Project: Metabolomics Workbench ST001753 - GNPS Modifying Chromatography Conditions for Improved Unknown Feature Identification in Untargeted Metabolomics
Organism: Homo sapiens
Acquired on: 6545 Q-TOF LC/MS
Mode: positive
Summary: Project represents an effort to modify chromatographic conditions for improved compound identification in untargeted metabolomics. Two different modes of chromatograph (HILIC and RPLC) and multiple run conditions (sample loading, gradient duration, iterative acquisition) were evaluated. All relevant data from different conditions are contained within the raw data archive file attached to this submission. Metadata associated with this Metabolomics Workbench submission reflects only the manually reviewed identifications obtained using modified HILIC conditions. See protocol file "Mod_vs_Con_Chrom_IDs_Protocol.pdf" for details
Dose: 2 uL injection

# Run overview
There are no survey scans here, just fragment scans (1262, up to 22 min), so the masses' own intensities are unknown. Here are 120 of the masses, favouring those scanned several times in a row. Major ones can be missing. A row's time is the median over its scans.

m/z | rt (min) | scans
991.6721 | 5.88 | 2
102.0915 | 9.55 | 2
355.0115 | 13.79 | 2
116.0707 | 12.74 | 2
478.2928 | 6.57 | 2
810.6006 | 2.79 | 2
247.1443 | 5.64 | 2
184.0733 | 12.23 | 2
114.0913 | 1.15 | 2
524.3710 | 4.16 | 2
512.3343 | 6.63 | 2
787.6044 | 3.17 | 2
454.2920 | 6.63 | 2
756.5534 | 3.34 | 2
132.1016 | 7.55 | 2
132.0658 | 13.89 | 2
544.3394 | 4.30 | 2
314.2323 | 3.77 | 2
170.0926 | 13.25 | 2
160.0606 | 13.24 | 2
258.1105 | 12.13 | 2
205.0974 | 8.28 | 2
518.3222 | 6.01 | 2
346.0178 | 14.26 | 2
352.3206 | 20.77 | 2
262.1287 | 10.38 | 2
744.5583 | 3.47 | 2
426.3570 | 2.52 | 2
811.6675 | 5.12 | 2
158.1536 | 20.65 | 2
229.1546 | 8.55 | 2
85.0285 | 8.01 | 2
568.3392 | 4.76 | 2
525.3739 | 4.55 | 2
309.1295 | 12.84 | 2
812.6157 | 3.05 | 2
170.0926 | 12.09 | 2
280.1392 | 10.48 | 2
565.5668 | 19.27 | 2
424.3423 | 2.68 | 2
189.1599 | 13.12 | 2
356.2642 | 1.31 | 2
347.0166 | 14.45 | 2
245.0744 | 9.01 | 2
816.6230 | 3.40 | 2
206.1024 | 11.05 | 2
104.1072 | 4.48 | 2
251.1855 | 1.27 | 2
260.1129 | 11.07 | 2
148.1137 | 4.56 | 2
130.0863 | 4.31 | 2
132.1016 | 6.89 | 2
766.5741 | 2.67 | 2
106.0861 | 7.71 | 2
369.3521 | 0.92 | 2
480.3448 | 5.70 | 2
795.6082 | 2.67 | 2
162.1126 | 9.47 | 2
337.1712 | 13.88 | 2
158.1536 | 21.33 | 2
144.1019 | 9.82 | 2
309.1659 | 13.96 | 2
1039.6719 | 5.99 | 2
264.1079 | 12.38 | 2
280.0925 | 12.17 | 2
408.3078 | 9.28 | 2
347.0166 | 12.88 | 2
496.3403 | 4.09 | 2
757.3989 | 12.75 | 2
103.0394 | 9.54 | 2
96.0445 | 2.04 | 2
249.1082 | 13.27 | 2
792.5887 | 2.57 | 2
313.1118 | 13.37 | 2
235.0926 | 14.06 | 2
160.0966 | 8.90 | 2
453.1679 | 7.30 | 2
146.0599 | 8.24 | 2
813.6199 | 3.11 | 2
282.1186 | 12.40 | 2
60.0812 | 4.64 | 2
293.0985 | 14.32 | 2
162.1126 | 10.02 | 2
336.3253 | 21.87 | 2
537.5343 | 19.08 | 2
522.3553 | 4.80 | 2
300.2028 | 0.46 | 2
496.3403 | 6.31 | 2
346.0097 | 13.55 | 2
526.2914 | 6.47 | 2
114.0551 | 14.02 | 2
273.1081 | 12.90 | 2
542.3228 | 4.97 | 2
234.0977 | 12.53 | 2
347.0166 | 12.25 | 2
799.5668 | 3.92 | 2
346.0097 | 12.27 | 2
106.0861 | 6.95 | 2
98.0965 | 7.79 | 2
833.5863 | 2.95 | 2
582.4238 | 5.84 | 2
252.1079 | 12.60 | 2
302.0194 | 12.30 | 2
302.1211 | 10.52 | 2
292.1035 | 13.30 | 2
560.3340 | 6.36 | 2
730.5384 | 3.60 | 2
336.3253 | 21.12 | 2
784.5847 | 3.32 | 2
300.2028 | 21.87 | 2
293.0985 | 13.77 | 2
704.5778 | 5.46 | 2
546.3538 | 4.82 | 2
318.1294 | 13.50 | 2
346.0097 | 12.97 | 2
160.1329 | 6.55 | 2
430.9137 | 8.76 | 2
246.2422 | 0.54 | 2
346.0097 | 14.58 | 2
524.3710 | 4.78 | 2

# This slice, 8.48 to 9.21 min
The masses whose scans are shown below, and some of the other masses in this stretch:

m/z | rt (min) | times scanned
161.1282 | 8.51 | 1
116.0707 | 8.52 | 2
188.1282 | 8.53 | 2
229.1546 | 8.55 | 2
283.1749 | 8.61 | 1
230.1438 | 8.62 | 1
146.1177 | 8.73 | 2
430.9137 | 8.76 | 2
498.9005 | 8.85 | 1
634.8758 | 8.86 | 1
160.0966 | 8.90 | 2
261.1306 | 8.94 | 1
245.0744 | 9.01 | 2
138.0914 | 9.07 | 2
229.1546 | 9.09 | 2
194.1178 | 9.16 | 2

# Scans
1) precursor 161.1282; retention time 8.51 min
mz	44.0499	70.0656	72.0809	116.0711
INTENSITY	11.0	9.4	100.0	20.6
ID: Ion formula C7H17N2O2+; adduct and structure open. (p = 1.00). Likely class: Carboxylic acids and derivatives.
Peak formulas, by exact mass:
m/z 116.0711 C5H10NO2+ (C2H7N lost)
m/z 72.0809 C4H10N+ (C3H7NO2 lost)
m/z 70.0656 C4H8N+ (C3H9NO2 lost)
m/z 44.0499 C2H6N+ (C5H11NO2 lost)

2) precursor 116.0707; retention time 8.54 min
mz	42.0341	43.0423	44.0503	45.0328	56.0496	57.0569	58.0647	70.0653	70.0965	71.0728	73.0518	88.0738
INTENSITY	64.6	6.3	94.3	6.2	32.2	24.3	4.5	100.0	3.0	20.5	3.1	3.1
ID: Ion formula C5H10NO2+; adduct and structure open. (p = 1.00).
Peak formulas, by exact mass:
m/z 70.0653 C4H8N+ (CH2O2 lost)
m/z 58.0647 C3H8N+ (C2H2O2 lost)
m/z 56.0496 C3H6N+ (C2H4O2 lost)
m/z 45.0328 C2H5O+ (C3H5NO lost)
m/z 44.0503 C2H6N+ (C3H4O2 lost)
m/z 42.0341 C2H4N+ (C3H6O2 lost)

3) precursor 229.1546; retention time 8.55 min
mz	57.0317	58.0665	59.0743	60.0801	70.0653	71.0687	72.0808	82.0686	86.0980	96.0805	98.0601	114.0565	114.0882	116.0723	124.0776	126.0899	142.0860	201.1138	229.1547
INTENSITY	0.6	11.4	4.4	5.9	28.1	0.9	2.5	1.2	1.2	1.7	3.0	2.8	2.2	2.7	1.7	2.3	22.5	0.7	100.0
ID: Ion formula C11H21N2O3+; adduct and structure open. Another ion of the same compound would help confirm this. (p = 0.97).
Peak formulas, by exact mass:
m/z 229.1547 precursor
m/z 142.0860 C7H12NO2+ (C4H9NO lost)
m/z 98.0601 C5H8NO+ (C6H13NO2 lost)
m/z 96.0805 C6H10N+ (C5H11NO3 lost)
m/z 72.0808 C4H10N+ (C7H11NO3 lost)
m/z 70.0653 C4H8N+ (C7H13NO3 lost)
m/z 60.0801 C3H10N+ (C8H11NO3 lost)

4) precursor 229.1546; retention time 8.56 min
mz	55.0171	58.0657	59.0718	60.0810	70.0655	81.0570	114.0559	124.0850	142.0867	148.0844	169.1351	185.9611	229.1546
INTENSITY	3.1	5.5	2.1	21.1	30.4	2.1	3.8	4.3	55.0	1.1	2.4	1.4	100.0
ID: [M]+ of C11H21N2O3; best candidate, uncertain: Tmap, CC(C(=O)N1CCCC1C(=O)[O-])[N+](C)(C)C. (p = 0.69). Likely class: Carboxylic acids and derivatives.
Peak formulas, by exact mass:
m/z 229.1546 precursor
m/z 142.0867 C7H12NO2+ (C4H9NO lost)
m/z 114.0559 C5H8NO2+ (C6H13NO lost)
m/z 70.0655 C4H8N+ (C7H13NO3 lost)
m/z 60.0810 C3H10N+ (C8H11NO3 lost)
m/z 58.0657 C3H8N+ (C8H13NO3 lost)
m/z 55.0171 C3H3O+ (C8H18N2O2 lost)
Ranked candidates for C11H20N2O3 [M]+:
0.69 Tmap, CC(C(=O)N1CCCC1C(=O)[O-])[N+](C)(C)C
0.31 not listed

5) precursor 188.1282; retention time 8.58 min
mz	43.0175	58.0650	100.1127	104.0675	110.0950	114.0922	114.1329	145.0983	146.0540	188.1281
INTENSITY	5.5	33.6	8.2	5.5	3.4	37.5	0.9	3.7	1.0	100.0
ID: Ion C9H18NO3+, likely [M+H]+ of C9H17NO3; structure open. (p = 0.87).
Peak formulas, by exact mass:
m/z 188.1281 precursor
m/z 114.0922 C6H12NO+ (C3H6O2 lost)
m/z 100.1127 C6H14N+ (C3H4O3 lost)
m/z 58.0650 C3H8N+ (C6H10O3 lost)
m/z 43.0175 C2H3O+ (C7H15NO2 lost)
Ranked candidates:
0.11 (4,4-dimethylmorpholin-4-ium-2-yl) propanoate, CCC(=O)OC1C[N+](C)(C)CCO1 as [M]+
0.03 ethyl 2-(cyclopropylamino)-3-methoxypropanoate, CCOC(=O)C(COC)NC1CC1 as [M+H]+
0.86 not listed

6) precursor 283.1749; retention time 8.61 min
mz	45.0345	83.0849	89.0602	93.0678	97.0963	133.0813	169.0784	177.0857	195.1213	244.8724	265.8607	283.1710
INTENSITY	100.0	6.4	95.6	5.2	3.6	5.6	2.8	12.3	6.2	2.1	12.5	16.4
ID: Low-mass fragments fit 89.0602 C4H9O2+, 83.0849 C6H11+. Commonly read as 89.0602 (polyethylene glycol unit), though other structures fit.

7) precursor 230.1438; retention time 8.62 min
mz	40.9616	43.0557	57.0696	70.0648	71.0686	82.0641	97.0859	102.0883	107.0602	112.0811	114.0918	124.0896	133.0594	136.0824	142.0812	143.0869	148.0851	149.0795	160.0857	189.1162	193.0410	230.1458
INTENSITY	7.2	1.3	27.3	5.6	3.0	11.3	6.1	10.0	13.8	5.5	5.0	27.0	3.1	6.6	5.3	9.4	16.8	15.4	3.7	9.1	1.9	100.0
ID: Unassigned.

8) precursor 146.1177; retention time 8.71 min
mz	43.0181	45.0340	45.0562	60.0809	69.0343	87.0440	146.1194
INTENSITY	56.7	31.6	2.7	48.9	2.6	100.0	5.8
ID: Ion C7H16NO2+, likely [M]+ of C7H16NO2; structure open. (p = 0.90).
Peak formulas, by exact mass:
m/z 87.0440 C4H7O2+ (C3H9N lost)
m/z 60.0809 C3H10N+ (C4H6O2 lost)
m/z 45.0340 C2H5O+ (C5H11NO lost)
m/z 43.0181 C2H3O+ (C5H13NO lost)
Ranked candidates for C7H16NO2 [M]+:
0.31 Deoxycarnitine, C[N+](C)(C)CCCC(=O)O
0.10 Acetylcholine, CC(=O)OCC[N+](C)(C)C
0.59 not listed

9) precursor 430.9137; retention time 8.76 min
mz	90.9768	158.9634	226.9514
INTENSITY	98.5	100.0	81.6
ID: Reads as salt cluster ion. (p = 0.84)

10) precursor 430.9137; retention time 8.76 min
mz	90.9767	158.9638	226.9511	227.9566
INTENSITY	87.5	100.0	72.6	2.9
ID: Reads as salt cluster ion. (p = 0.84)

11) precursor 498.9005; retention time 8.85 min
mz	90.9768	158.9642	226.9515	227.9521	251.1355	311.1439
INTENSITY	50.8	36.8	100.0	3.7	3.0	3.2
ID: Reads as salt cluster ion. (p = 0.96)

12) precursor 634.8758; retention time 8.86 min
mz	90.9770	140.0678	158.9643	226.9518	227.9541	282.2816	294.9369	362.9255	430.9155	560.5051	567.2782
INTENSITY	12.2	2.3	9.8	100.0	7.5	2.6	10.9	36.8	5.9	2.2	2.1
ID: Reads as salt cluster ion. (p = 0.80)

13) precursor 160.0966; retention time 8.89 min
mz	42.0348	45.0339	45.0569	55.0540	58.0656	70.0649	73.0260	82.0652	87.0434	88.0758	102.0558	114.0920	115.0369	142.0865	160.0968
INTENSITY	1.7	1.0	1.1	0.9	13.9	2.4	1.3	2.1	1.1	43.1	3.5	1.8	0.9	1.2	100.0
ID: [M+H]+ of C7H13NO3; a weak lead is Betonicine, C[N+]1(C)CC(O)CC1C(=O)[O-] or something close to it. (p = 0.53).
Peak formulas, by exact mass:
m/z 160.0968 precursor
m/z 114.0920 C6H12NO+ (CH2O2 lost)
m/z 102.0558 C4H8NO2+ (C3H6O lost)
m/z 88.0758 C4H10NO+ (C3H4O2 lost)
m/z 82.0652 C5H8N+ (C2H6O3 lost)
m/z 70.0649 C4H8N+ (C3H6O3 lost)
m/z 58.0656 C3H8N+ (C4H6O3 lost)
Ranked candidates for C7H13NO3 [M+H]+:
0.45 Betonicine, C[N+]1(C)CC(O)CC1C(=O)[O-]
0.55 not listed

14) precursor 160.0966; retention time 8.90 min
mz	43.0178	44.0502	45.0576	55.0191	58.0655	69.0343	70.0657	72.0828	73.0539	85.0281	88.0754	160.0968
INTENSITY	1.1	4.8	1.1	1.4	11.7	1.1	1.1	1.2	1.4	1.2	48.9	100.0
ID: [M+H]+ of C7H13NO3; a weak lead is Betonicine, C[N+]1(C)CC(O)CC1C(=O)[O-] or something close to it. (p = 0.52).
Peak formulas, by exact mass:
m/z 160.0968 precursor
m/z 88.0754 C4H10NO+ (C3H4O2 lost)
m/z 58.0655 C3H8N+ (C4H6O3 lost)
m/z 44.0502 C2H6N+ (C5H8O3 lost)
Ranked candidates for C7H13NO3 [M+H]+:
0.44 Betonicine, C[N+]1(C)CC(O)CC1C(=O)[O-]
0.56 not listed

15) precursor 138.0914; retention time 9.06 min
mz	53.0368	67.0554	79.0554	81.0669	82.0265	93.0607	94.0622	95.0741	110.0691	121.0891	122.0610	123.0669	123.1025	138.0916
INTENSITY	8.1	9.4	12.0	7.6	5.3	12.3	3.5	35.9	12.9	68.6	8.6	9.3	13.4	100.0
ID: Ion formula C8H12NO+; adduct and structure open. A better scan would help confirm this.

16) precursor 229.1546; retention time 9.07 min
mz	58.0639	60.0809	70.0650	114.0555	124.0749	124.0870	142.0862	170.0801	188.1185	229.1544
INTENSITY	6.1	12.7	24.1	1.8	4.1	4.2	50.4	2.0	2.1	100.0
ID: [M]+ of C11H21N2O3, probably Tmap, CC(C(=O)N1CCCC1C(=O)[O-])[N+](C)(C)C. (p = 0.70). Likely class: Carboxylic acids and derivatives.
Peak formulas, by exact mass:
m/z 229.1544 precursor
m/z 142.0862 C7H12NO2+ (C4H9NO lost)
m/z 124.0749 C7H10NO+ (C4H11NO2 lost)
m/z 70.0650 C4H8N+ pyrrolinium (proline/pyrrolidine immonium)
m/z 60.0809 C3H10N+ protonated trimethylamine
Ranked candidates for C11H20N2O3 [M]+:
0.70 Tmap, CC(C(=O)N1CCCC1C(=O)[O-])[N+](C)(C)C
0.30 not listed

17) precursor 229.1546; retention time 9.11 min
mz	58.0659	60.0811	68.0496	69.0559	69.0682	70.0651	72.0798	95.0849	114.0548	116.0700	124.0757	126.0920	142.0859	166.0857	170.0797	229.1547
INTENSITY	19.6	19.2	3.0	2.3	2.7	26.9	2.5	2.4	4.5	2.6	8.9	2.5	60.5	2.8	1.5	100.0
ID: [M]+ of C11H21N2O3; best candidate, uncertain: Tmap, CC(C(=O)N1CCCC1C(=O)[O-])[N+](C)(C)C. (p = 0.70). Likely class: Carboxylic acids and derivatives.
Peak formulas, by exact mass:
m/z 229.1547 precursor
m/z 166.0857 C9H12NO2+
m/z 142.0859 C7H12NO2+ (C4H9NO lost)
m/z 126.0920 C7H12NO+ (C4H9NO2 lost)
m/z 124.0757 C7H10NO+ (C4H11NO2 lost)
m/z 116.0700 C5H10NO2+ (C6H11NO lost)
m/z 114.0548 C5H8NO2+ (C6H13NO lost)
m/z 72.0798 C4H10N+ (C7H11NO3 lost)
m/z 70.0651 C4H8N+ (C7H13NO3 lost)
m/z 68.0496 C4H6N+ (C7H15NO3 lost)
m/z 60.0811 C3H10N+ (C8H11NO3 lost)
m/z 58.0659 C3H8N+ (C8H13NO3 lost)
Ranked candidates for C11H20N2O3 [M]+:
0.70 Tmap, CC(C(=O)N1CCCC1C(=O)[O-])[N+](C)(C)C
0.30 not listed

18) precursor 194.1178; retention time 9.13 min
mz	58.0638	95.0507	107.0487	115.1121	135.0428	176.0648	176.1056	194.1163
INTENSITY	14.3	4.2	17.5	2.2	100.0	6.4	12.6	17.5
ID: Ion formula C11H16NO2+; adduct and structure open. A better scan would help confirm this.

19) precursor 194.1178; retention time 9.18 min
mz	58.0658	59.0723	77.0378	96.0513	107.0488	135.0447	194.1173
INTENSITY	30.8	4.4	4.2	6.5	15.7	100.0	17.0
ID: [M]+ of C11H16NO2; a weak lead is (4-carboxyphenyl)methyl-trimethylazanium, C[N+](C)(C)Cc1ccc(C(=O)O)cc1 or something close to it. (p = 0.52).
Peak formulas, by exact mass:
m/z 194.1173 precursor
m/z 135.0447 C8H7O2+ (C3H9N lost)
m/z 107.0488 C7H7O+ (C4H9NO lost)
m/z 77.0378 C6H5+ (C5H11NO2 lost)
m/z 58.0658 C3H8N+ (C8H8O2 lost)
Ranked candidates for C11H16NO2 [M]+:
0.35 (4-carboxyphenyl)methyl-trimethylazanium, C[N+](C)(C)Cc1ccc(C(=O)O)cc1
0.06 (3-carboxyphenyl)methyl-trimethylazanium, C[N+](C)(C)Cc1cccc(C(=O)O)c1
0.59 not listed

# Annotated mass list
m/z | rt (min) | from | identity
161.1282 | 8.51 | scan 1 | C7H17N2O2+
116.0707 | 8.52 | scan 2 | C5H10NO2+
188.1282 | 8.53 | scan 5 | probably C9H17NO3 [M+H]+
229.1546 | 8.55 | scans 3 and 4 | tentatively Tmap, C11H21N2O3 [M]+
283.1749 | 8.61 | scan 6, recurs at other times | not assigned (perhaps background, or a peak's tail)
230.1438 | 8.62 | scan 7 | not assigned
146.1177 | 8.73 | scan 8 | probably C7H16NO2 [M]+
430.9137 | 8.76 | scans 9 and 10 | probably a salt cluster ion
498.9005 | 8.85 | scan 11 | probably a salt cluster ion
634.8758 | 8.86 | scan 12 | probably a salt cluster ion
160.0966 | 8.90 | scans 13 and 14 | tentatively Betonicine or an isomer, C7H13NO3 [M+H]+
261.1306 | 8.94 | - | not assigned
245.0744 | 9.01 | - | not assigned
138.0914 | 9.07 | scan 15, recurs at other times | probably C8H12NO+ (perhaps background, or a peak's tail)
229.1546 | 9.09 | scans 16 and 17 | likely Tmap, C11H21N2O3 [M]+
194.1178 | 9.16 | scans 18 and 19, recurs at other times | tentatively (4-carboxyphenyl)methyl-trimethylazanium or an isomer, C11H16NO2 [M]+, usually a lab contaminant (perhaps background, or a peak's tail)